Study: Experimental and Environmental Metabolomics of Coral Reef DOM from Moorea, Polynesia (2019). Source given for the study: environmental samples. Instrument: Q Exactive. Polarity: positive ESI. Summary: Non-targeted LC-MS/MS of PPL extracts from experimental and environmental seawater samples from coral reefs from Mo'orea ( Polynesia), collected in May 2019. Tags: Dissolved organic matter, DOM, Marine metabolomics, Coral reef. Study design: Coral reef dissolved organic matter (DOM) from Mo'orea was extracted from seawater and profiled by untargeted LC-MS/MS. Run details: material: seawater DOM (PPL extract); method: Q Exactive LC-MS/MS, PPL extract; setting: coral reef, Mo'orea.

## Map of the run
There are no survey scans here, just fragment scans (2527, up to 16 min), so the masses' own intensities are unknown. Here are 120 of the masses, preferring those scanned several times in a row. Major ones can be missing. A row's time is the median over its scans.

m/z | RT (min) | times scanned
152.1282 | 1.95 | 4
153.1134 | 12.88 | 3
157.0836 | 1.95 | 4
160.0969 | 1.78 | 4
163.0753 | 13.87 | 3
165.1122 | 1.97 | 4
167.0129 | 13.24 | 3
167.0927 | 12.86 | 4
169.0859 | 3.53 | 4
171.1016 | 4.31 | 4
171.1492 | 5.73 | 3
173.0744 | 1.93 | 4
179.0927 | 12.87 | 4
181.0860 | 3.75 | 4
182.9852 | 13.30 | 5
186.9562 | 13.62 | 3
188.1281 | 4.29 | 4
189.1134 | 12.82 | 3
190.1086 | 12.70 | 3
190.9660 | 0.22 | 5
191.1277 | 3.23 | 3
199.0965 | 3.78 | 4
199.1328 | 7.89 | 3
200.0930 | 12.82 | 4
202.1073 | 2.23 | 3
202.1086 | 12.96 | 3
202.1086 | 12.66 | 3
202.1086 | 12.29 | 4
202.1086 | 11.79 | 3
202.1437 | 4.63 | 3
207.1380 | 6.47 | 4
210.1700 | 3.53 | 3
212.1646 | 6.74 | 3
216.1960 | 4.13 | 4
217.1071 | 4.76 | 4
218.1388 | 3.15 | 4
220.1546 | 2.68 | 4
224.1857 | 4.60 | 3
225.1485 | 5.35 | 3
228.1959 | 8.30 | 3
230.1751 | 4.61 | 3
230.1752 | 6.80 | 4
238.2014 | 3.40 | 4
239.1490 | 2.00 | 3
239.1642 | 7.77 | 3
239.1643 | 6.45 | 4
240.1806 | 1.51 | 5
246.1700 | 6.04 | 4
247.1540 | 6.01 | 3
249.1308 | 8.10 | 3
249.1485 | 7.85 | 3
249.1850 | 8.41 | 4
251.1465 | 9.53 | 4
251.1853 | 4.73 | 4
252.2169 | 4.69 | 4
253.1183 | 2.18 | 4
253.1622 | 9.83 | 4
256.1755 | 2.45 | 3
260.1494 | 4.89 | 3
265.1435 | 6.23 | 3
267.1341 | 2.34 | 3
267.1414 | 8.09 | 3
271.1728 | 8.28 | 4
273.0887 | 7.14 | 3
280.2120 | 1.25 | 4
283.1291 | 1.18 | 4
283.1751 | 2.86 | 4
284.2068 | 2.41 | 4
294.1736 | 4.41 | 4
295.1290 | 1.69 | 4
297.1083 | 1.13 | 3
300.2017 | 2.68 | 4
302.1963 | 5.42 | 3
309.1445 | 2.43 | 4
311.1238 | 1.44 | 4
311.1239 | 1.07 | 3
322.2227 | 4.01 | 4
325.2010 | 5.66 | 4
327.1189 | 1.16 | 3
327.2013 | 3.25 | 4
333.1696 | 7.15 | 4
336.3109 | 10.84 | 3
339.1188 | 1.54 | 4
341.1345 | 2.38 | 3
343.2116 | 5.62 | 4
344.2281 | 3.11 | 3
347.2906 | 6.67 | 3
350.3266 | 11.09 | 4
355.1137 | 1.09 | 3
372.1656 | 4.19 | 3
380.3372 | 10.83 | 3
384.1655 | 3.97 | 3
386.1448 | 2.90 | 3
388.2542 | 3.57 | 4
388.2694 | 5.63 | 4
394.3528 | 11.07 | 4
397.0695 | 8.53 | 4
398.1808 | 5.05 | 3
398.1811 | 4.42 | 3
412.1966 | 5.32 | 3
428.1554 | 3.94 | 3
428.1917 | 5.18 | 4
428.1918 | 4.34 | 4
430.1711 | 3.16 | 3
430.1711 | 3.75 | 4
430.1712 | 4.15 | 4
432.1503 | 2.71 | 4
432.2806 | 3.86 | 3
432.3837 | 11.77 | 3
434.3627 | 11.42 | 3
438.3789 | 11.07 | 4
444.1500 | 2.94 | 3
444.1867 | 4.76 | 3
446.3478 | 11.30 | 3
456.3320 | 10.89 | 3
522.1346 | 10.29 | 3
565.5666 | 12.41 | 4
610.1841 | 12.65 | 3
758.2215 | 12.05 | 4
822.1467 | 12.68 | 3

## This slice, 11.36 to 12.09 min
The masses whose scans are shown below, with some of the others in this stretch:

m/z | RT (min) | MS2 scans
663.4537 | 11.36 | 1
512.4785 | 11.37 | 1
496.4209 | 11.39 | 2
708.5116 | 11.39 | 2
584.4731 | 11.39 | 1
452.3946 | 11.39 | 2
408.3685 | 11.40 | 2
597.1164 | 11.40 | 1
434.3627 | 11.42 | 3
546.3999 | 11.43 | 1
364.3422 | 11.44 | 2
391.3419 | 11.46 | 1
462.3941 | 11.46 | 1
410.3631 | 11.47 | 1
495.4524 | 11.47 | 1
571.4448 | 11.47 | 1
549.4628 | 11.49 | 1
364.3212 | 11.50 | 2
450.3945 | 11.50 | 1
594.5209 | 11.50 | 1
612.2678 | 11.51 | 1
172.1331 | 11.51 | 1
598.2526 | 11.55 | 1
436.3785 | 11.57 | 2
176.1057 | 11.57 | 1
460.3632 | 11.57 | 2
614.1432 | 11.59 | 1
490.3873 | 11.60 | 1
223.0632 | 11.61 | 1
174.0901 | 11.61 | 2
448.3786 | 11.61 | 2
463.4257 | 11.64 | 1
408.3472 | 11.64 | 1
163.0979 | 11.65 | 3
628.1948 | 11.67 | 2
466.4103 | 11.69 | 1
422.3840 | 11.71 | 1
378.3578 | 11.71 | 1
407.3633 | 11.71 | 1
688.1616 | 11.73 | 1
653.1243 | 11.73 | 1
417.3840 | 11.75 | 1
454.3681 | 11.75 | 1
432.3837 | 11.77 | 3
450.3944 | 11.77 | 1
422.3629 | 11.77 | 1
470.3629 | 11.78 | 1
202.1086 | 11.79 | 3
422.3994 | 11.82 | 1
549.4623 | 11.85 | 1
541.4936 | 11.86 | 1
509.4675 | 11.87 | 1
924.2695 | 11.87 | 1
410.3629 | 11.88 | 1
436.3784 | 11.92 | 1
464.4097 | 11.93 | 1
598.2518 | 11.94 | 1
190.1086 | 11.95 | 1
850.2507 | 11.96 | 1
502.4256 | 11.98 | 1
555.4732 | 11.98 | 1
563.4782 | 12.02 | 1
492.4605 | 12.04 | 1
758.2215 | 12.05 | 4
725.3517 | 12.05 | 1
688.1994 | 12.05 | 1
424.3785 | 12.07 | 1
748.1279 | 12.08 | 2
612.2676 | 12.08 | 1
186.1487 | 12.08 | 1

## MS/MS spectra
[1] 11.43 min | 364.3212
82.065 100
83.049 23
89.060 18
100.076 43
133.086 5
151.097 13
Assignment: The ion is C23H42NO2+. A better scan would help confirm this. Confidence 0.97.
Peak formulas, by exact mass: 82.065 C5H8N+; 83.049 C5H7O+; 100.076 C5H10NO+

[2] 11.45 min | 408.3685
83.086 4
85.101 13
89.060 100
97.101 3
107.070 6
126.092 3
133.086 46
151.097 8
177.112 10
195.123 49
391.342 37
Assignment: Tentatively 2-[2-[2-(2-tetradecoxyethoxy)ethoxy]ethoxy]ethanol, CCCCCCCCCCCCCCOCCOCCOCCOCCO or a related isomer (C22H46O5, [M+NH4]+). Confidence 0.69. Likely class: Organooxygen compounds.
Peak formulas, by exact mass: 85.101 C6H13+; 107.070 C4H11O3+; 151.097 C6H15O4+; 195.123 C8H19O5+; 391.342 C22H47O5+ (loss of NH3)

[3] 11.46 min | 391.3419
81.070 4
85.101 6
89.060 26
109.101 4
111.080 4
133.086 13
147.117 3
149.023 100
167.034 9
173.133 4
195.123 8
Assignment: Comes out with scan 2, and the two masses fit one molecule, C22H46O5, as [M+NH4]+ there and [M+H]+ here. That would make the ion C22H47O5+.

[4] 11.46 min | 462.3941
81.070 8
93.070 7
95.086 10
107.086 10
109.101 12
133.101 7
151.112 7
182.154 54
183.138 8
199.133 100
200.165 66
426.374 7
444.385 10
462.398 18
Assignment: A weak lead: Cer 29:4;O2, C29H51NO3, [M+H]+. Confidence 0.52.
Peak formulas, by exact mass: 81.070 C6H9+; 93.070 C7H9+; 95.086 C7H11+; 107.086 C8H11+; 109.101 C8H13+; 133.101 C10H13+; 151.112 C10H15O+; 182.154 C11H20NO+; 183.138 C11H19O2+; 199.133 C11H19O3+; 200.165 C11H22NO2+; 426.374 C29H48NO+ (loss of 2 H2O); 462.398 C29H52NO3+ precursor

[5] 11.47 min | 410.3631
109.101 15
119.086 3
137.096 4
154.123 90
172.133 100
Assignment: C25H48NO3+; most likely C25H47NO3 as [M+H]+. No structure assigned. Confidence 0.95.
Possible structures for C25H47NO3 [M+H]+ (probability): 0.15 CCCCCCCCCCCCCCCC(=O)NCC1(CC(=O)O)CCCCC1 (in silico); 0.05 2-(hexadecanoylamino)-6-methyl-5-methylideneheptanoic acid, C=C(CCC(NC(=O)CCCCCCCCCCCCCCC)C(=O)O)C(C)C; 0.80 none of these
Peak formulas, by exact mass: 109.101 C8H13+; 154.123 C9H16NO+; 172.133 C9H18NO2+

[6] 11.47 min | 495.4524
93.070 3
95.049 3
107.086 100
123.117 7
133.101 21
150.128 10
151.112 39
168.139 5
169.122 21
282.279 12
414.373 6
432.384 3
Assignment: Ion formula probably C30H59N2O3+. Another ion of the same compound would help confirm this. Confidence 0.83.
Peak formulas, by exact mass: 107.086 C8H11+; 123.117 C9H15+; 133.101 C10H13+; 150.128 C10H16N+; 151.112 C10H15O+; 168.139 C10H18NO+; 169.122 C10H17O2+; 282.279 C18H36NO+; 414.373 C28H48NO+

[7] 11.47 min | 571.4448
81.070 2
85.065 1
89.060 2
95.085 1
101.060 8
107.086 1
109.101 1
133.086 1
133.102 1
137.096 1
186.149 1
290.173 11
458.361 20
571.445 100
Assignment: Fragments with one fitting formula: 137.096 C9H13O+, 133.102 C10H13+, 133.086 C6H13O3+, 109.101 C8H13+, 107.086 C8H11+, 101.060 C5H9O2+, 95.085 C7H11+, 89.060 C4H9O2+, 85.065 C5H9O+, 81.070 C6H9+.

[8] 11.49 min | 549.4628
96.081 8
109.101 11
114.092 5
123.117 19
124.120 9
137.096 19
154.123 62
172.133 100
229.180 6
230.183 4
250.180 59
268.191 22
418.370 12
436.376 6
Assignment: Formula candidates: C33H61N2O4+, score 0.77. If C33H61N2O4+: peaks explained: 268.191 C15H26NO3+, 250.180 C15H24NO2+, 229.180 C13H25O3+, 172.133 C9H18NO2+, 154.123 C9H16NO+, 137.096 C9H13O+, 123.117 C9H15+, 114.092 C6H12NO+, 109.101 C8H13+, 96.081 C6H10N+.

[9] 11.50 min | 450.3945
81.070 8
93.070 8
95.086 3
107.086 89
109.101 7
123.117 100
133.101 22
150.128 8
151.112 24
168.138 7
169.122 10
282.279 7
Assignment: Ion formula probably C28H52NO3+. Confidence 0.81.
Peak formulas, by exact mass: 81.070 C6H9+; 93.070 C7H9+; 107.086 C8H11+; 109.101 C8H13+; 123.117 C9H15+; 133.101 C10H13+; 150.128 C10H16N+; 151.112 C10H15O+; 168.138 C10H18NO+; 169.122 C10H17O2+; 282.279 C18H36NO+ (loss of C10H16O2)

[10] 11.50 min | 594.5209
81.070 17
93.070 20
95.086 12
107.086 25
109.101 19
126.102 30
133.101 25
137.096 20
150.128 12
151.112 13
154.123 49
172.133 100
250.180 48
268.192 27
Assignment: Fragments with one fitting formula: 172.133 C9H18NO2+, 154.123 C9H16NO+, 151.112 C10H15O+, 150.128 C10H16N+, 137.096 C9H13O+, 133.101 C10H13+, 126.102 C6H12N3+, 109.101 C8H13+, 107.086 C8H11+, 95.086 C7H11+, 93.070 C7H9+, 81.070 C6H9+. Formula candidates: C35H68N3O4+, score 0.27.

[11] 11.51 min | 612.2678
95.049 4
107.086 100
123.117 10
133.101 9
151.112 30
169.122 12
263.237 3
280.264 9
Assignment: Fragments with one fitting formula: 169.122 C10H17O2+, 151.112 C10H15O+, 133.101 C10H13+, 123.117 C9H15+, 107.086 C8H11+.

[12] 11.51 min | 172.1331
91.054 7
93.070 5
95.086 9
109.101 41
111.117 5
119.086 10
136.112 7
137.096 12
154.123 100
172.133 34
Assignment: [M+H]+ of gabapentin (C9H17NO2); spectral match. NCC1(CC(=O)O)CCCCC1. (Organic acids and derivatives / Carboxylic acids and derivatives).
Peak formulas, by exact mass: 91.054 C7H7+; 93.070 C7H9+; 95.086 C7H11+ (loss of C2H7NO2); 109.101 C8H13+ (loss of CH5NO2); 119.086 C9H11+ (loss of 2 H2O + NH3); 136.112 C9H14N+ (loss of 2 H2O); 137.096 C9H13O+ (loss of H2O + NH3); 154.123 C9H16NO+ (loss of H2O); 172.133 C9H18NO2+ precursor

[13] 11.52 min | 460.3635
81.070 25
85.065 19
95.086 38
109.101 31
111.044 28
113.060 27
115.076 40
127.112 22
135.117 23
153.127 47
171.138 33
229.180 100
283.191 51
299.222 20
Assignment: Ion formula probably C25H50NO6+. Confidence 0.52.
Peak formulas, by exact mass: 81.070 C6H9+; 85.065 C5H9O+; 95.086 C7H11+; 109.101 C8H13+; 111.044 C6H7O2+; 113.060 C6H9O2+; 115.076 C6H11O2+; 127.112 C8H15O+; 135.117 C10H15+; 153.127 C10H17O+; 171.138 C10H19O2+; 229.180 C13H25O3+; 299.222 C17H31O4+ (loss of C8H19NO2)

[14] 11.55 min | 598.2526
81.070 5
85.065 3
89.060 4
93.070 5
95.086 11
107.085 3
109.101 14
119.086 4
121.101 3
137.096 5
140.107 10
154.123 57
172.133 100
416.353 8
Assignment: Fragments with one fitting formula: 172.133 C9H18NO2+, 154.123 C9H16NO+, 140.107 C8H14NO+, 137.096 C9H13O+, 109.101 C8H13+, 95.086 C7H11+. Formula candidates: C25H44NO13S+, score 0.18.

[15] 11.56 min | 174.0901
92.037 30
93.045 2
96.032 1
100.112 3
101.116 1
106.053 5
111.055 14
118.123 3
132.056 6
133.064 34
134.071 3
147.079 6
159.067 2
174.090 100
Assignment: Neutral losses: HCN to 147.079. Fragments with one fitting formula: 134.071 C7H8N3+, 132.056 C7H6N3+, 100.112 C6H14N+.

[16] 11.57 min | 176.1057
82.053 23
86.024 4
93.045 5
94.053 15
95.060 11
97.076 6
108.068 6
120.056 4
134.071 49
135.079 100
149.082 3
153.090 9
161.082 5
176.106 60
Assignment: Fragments with one fitting formula: 134.071 C7H8N3+.

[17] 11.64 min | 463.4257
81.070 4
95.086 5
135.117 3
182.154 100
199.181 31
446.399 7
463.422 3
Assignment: The ion is C29H55N2O2+. Confidence 0.99.
Peak formulas, by exact mass: 81.070 C6H9+; 95.086 C7H11+; 182.154 C11H20NO+; 199.181 C11H23N2O+; 446.399 C29H52NO2+ (loss of NH3); 463.422 C29H55N2O2+ precursor

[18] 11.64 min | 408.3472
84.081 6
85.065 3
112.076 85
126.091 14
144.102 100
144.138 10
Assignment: The ion is C25H46NO3+. Confidence 0.93.
Peak formulas, by exact mass: 84.081 C5H10N+; 112.076 C6H10NO+; 126.091 C7H12NO+; 144.102 C7H14NO2+; 144.138 C8H18NO+

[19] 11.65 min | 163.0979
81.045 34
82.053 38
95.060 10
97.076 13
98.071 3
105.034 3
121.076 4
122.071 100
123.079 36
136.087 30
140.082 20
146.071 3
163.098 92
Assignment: The ion is C8H11N4+. Confidence 1.00.
Peak formulas, by exact mass: 81.045 C4H5N2+ (loss of C4H6N2); 95.060 C5H7N2+ (loss of C3H4N2); 97.076 C5H9N2+ (loss of C3H2N2); 122.071 C6H8N3+ (loss of C2H3N); 123.079 C6H9N3+•; 136.087 C7H10N3+ (loss of HCN); 163.098 C8H11N4+ precursor

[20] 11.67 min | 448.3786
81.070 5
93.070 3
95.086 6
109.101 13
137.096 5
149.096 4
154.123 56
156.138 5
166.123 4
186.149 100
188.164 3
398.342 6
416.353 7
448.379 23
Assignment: Ion formula probably C28H50NO3+. Confidence 0.87.
Peak formulas, by exact mass: 81.070 C6H9+; 95.086 C7H11+; 109.101 C8H13+; 137.096 C9H13O+; 154.123 C9H16NO+; 156.138 C9H18NO+; 166.123 C10H16NO+; 186.149 C10H20NO2+; 398.342 C27H44NO+; 416.353 C27H46NO2+ (loss of CH4O); 448.379 C28H50NO3+ precursor

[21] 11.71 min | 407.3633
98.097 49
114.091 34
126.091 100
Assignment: The ion is C25H47N2O2+. Confidence 0.99.
Peak formulas, by exact mass: 98.097 C6H12N+; 114.091 C6H12NO+; 126.091 C7H12NO+

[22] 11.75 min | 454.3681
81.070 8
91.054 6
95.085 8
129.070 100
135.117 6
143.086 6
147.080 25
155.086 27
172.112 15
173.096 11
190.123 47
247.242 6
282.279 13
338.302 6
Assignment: Ion formula probably C30H48NO2+. Confidence 0.75.
Peak formulas, by exact mass: 81.070 C6H9+; 91.054 C7H7+; 95.085 C7H11+; 129.070 C10H9+; 135.117 C10H15+; 143.086 C11H11+; 147.080 C10H11O+; 155.086 C12H11+; 172.112 C12H14N+; 173.096 C12H13O+; 190.123 C12H16NO+; 247.242 C18H31+; 282.279 C18H36NO+ (loss of C12H12O)

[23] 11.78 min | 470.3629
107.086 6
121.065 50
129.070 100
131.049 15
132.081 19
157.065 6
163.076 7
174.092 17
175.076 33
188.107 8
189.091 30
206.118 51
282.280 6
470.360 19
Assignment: Ion formula probably C30H48NO3+. Confidence 0.88.
Peak formulas, by exact mass: 107.086 C8H11+; 121.065 C8H9O+; 129.070 C10H9+; 131.049 C9H7O+; 132.081 C9H10N+; 157.065 C11H9O+; 163.076 C10H11O2+; 174.092 C11H12NO+; 175.076 C11H11O2+; 188.107 C12H14NO+; 189.091 C12H13O2+; 206.118 C12H16NO2+; 282.280 C18H36NO+ (loss of C12H12O2); 470.360 C30H48NO3+ precursor

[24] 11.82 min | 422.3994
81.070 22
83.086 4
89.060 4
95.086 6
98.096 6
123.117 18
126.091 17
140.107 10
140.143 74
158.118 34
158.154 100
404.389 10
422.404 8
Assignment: The ion is C27H52NO2+. Confidence 1.00.
Peak formulas, by exact mass: 81.070 C6H9+; 83.086 C6H11+; 95.086 C7H11+; 98.096 C6H12N+; 123.117 C9H15+; 126.091 C7H12NO+; 140.107 C8H14NO+; 140.143 C9H18N+; 158.118 C8H16NO2+; 158.154 C9H20NO+; 404.389 C27H50NO+ (loss of H2O); 422.404 C27H52NO2+ precursor

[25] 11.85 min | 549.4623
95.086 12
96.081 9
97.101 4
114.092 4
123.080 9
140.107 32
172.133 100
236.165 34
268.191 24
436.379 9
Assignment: Ion formula probably C33H61N2O4+. Another ion of the same compound would help confirm this. Confidence 0.69.
Peak formulas, by exact mass: 95.086 C7H11+; 96.081 C6H10N+; 97.101 C7H13+; 114.092 C6H12NO+; 123.080 C8H11O+; 140.107 C8H14NO+; 172.133 C9H18NO2+; 236.165 C14H22NO2+; 268.191 C15H26NO3+; 436.379 C27H50NO3+ (loss of C6H11NO)

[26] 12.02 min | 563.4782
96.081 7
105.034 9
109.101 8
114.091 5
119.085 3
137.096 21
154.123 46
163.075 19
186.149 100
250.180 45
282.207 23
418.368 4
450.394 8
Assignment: Ion formula probably C34H63N2O4+. Confidence 0.80.
Peak formulas, by exact mass: 96.081 C6H10N+; 105.034 C7H5O+; 109.101 C8H13+; 114.091 C6H12NO+; 137.096 C9H13O+; 154.123 C9H16NO+; 163.075 C10H11O2+; 186.149 C10H20NO2+; 250.180 C15H24NO2+; 282.207 C16H28NO3+; 418.368 C27H48NO2+ (loss of C7H15NO2); 450.394 C28H52NO3+ (loss of C6H11NO)

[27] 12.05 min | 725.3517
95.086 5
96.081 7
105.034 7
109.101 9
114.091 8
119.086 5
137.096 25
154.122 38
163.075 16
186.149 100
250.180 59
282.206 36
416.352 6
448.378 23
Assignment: Fragments with one fitting formula: 154.122 C9H16NO+, 137.096 C9H13O+, 114.091 C6H12NO+, 109.101 C8H13+, 96.081 C6H10N+.

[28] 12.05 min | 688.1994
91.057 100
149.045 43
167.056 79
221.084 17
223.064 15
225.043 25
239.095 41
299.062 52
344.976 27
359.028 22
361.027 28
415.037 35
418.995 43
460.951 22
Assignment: Likely siloxane background ion. Confidence 0.95.

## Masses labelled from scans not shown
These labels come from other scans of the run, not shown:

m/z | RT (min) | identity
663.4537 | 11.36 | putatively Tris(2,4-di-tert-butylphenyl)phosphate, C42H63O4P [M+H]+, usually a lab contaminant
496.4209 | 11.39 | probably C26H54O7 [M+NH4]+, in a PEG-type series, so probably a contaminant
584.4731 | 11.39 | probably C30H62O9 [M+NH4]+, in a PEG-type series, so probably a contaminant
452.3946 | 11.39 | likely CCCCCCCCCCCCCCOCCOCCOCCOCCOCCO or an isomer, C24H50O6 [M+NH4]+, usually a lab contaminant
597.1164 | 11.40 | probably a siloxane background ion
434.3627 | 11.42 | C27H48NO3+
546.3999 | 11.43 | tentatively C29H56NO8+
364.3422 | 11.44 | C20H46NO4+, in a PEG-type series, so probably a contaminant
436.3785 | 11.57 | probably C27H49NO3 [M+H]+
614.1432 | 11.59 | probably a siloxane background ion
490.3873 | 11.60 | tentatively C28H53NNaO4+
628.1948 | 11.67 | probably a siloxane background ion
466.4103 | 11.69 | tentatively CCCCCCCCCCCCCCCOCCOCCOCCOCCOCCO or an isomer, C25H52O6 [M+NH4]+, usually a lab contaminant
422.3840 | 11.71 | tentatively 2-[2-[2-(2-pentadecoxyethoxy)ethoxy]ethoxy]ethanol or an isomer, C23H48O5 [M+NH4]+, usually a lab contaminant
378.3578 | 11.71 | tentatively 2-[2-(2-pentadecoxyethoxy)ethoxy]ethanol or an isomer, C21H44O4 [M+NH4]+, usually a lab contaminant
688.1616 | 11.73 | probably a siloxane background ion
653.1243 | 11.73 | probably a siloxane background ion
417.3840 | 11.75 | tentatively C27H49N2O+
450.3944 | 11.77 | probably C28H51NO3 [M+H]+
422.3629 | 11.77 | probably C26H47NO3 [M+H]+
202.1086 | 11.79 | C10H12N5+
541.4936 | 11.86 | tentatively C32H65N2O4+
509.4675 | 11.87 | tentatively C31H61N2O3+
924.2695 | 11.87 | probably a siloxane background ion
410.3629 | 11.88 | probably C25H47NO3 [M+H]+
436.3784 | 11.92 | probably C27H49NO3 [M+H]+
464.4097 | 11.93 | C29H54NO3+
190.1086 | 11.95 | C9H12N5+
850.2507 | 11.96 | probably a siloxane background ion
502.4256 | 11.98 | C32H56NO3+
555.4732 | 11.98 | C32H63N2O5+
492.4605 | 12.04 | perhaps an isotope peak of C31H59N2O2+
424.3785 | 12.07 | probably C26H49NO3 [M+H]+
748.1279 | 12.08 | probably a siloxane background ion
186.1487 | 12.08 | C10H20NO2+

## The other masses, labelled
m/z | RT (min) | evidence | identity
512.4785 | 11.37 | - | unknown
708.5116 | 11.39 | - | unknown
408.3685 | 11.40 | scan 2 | tentatively 2-[2-[2-(2-tetradecoxyethoxy)ethoxy]ethoxy]ethanol or an isomer, C22H46O5 [M+NH4]+, usually a lab contaminant
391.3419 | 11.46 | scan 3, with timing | probably [M+H]+ of the molecule that gives 408.3685 (C22H46O5), usually a lab contaminant
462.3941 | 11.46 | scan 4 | tentatively Cer 29:4;O2, C29H51NO3 [M+H]+
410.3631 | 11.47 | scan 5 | probably C25H47NO3 [M+H]+
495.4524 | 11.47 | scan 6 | tentatively C30H59N2O3+
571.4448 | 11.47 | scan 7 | unknown
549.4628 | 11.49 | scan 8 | unknown
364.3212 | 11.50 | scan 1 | probably C23H42NO2+
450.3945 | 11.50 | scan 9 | tentatively C28H52NO3+
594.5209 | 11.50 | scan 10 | unknown
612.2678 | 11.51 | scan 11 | unknown
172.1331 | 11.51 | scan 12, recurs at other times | putatively gabapentin, C9H17NO2 [M+H]+ (perhaps background, or a peak's tail)
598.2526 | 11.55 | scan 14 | unknown
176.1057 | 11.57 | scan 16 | unknown
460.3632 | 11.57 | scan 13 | tentatively C25H50NO6+
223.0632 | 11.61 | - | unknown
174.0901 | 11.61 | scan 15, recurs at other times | unknown (perhaps background, or a peak's tail)
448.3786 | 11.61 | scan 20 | tentatively C28H50NO3+
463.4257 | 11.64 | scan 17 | C29H55N2O2+
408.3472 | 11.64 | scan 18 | C25H46NO3+
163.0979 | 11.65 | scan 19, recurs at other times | C8H11N4+ (perhaps background, or a peak's tail)
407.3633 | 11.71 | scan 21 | C25H47N2O2+
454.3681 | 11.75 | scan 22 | tentatively C30H48NO2+
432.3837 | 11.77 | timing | probably [M+H-H2O]+ of the molecule that gives 450.3944 (C28H51NO3)
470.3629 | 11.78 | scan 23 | tentatively C30H48NO3+
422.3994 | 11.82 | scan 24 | C27H52NO2+
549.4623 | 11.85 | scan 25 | tentatively C33H61N2O4+
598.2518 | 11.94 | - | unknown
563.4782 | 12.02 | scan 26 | tentatively C34H63N2O4+
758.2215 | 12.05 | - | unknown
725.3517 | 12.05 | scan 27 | unknown
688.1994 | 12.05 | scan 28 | probably a siloxane background ion
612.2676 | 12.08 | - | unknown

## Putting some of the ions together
- At 11.40 min, 2 masses probably come from one molecule, tentatively 2-[2-[2-(2-tetradecoxyethoxy)ethoxy]ethoxy]ethanol or an isomer (C22H46O5), usually a lab contaminant: 408.3685 [M+NH4]+ and 391.3419 [M+H]+.
- At 11.77 min, 2 masses probably come from one molecule, C28H51NO3: 450.3944 [M+H]+ and 432.3837 [M+H-H2O]+.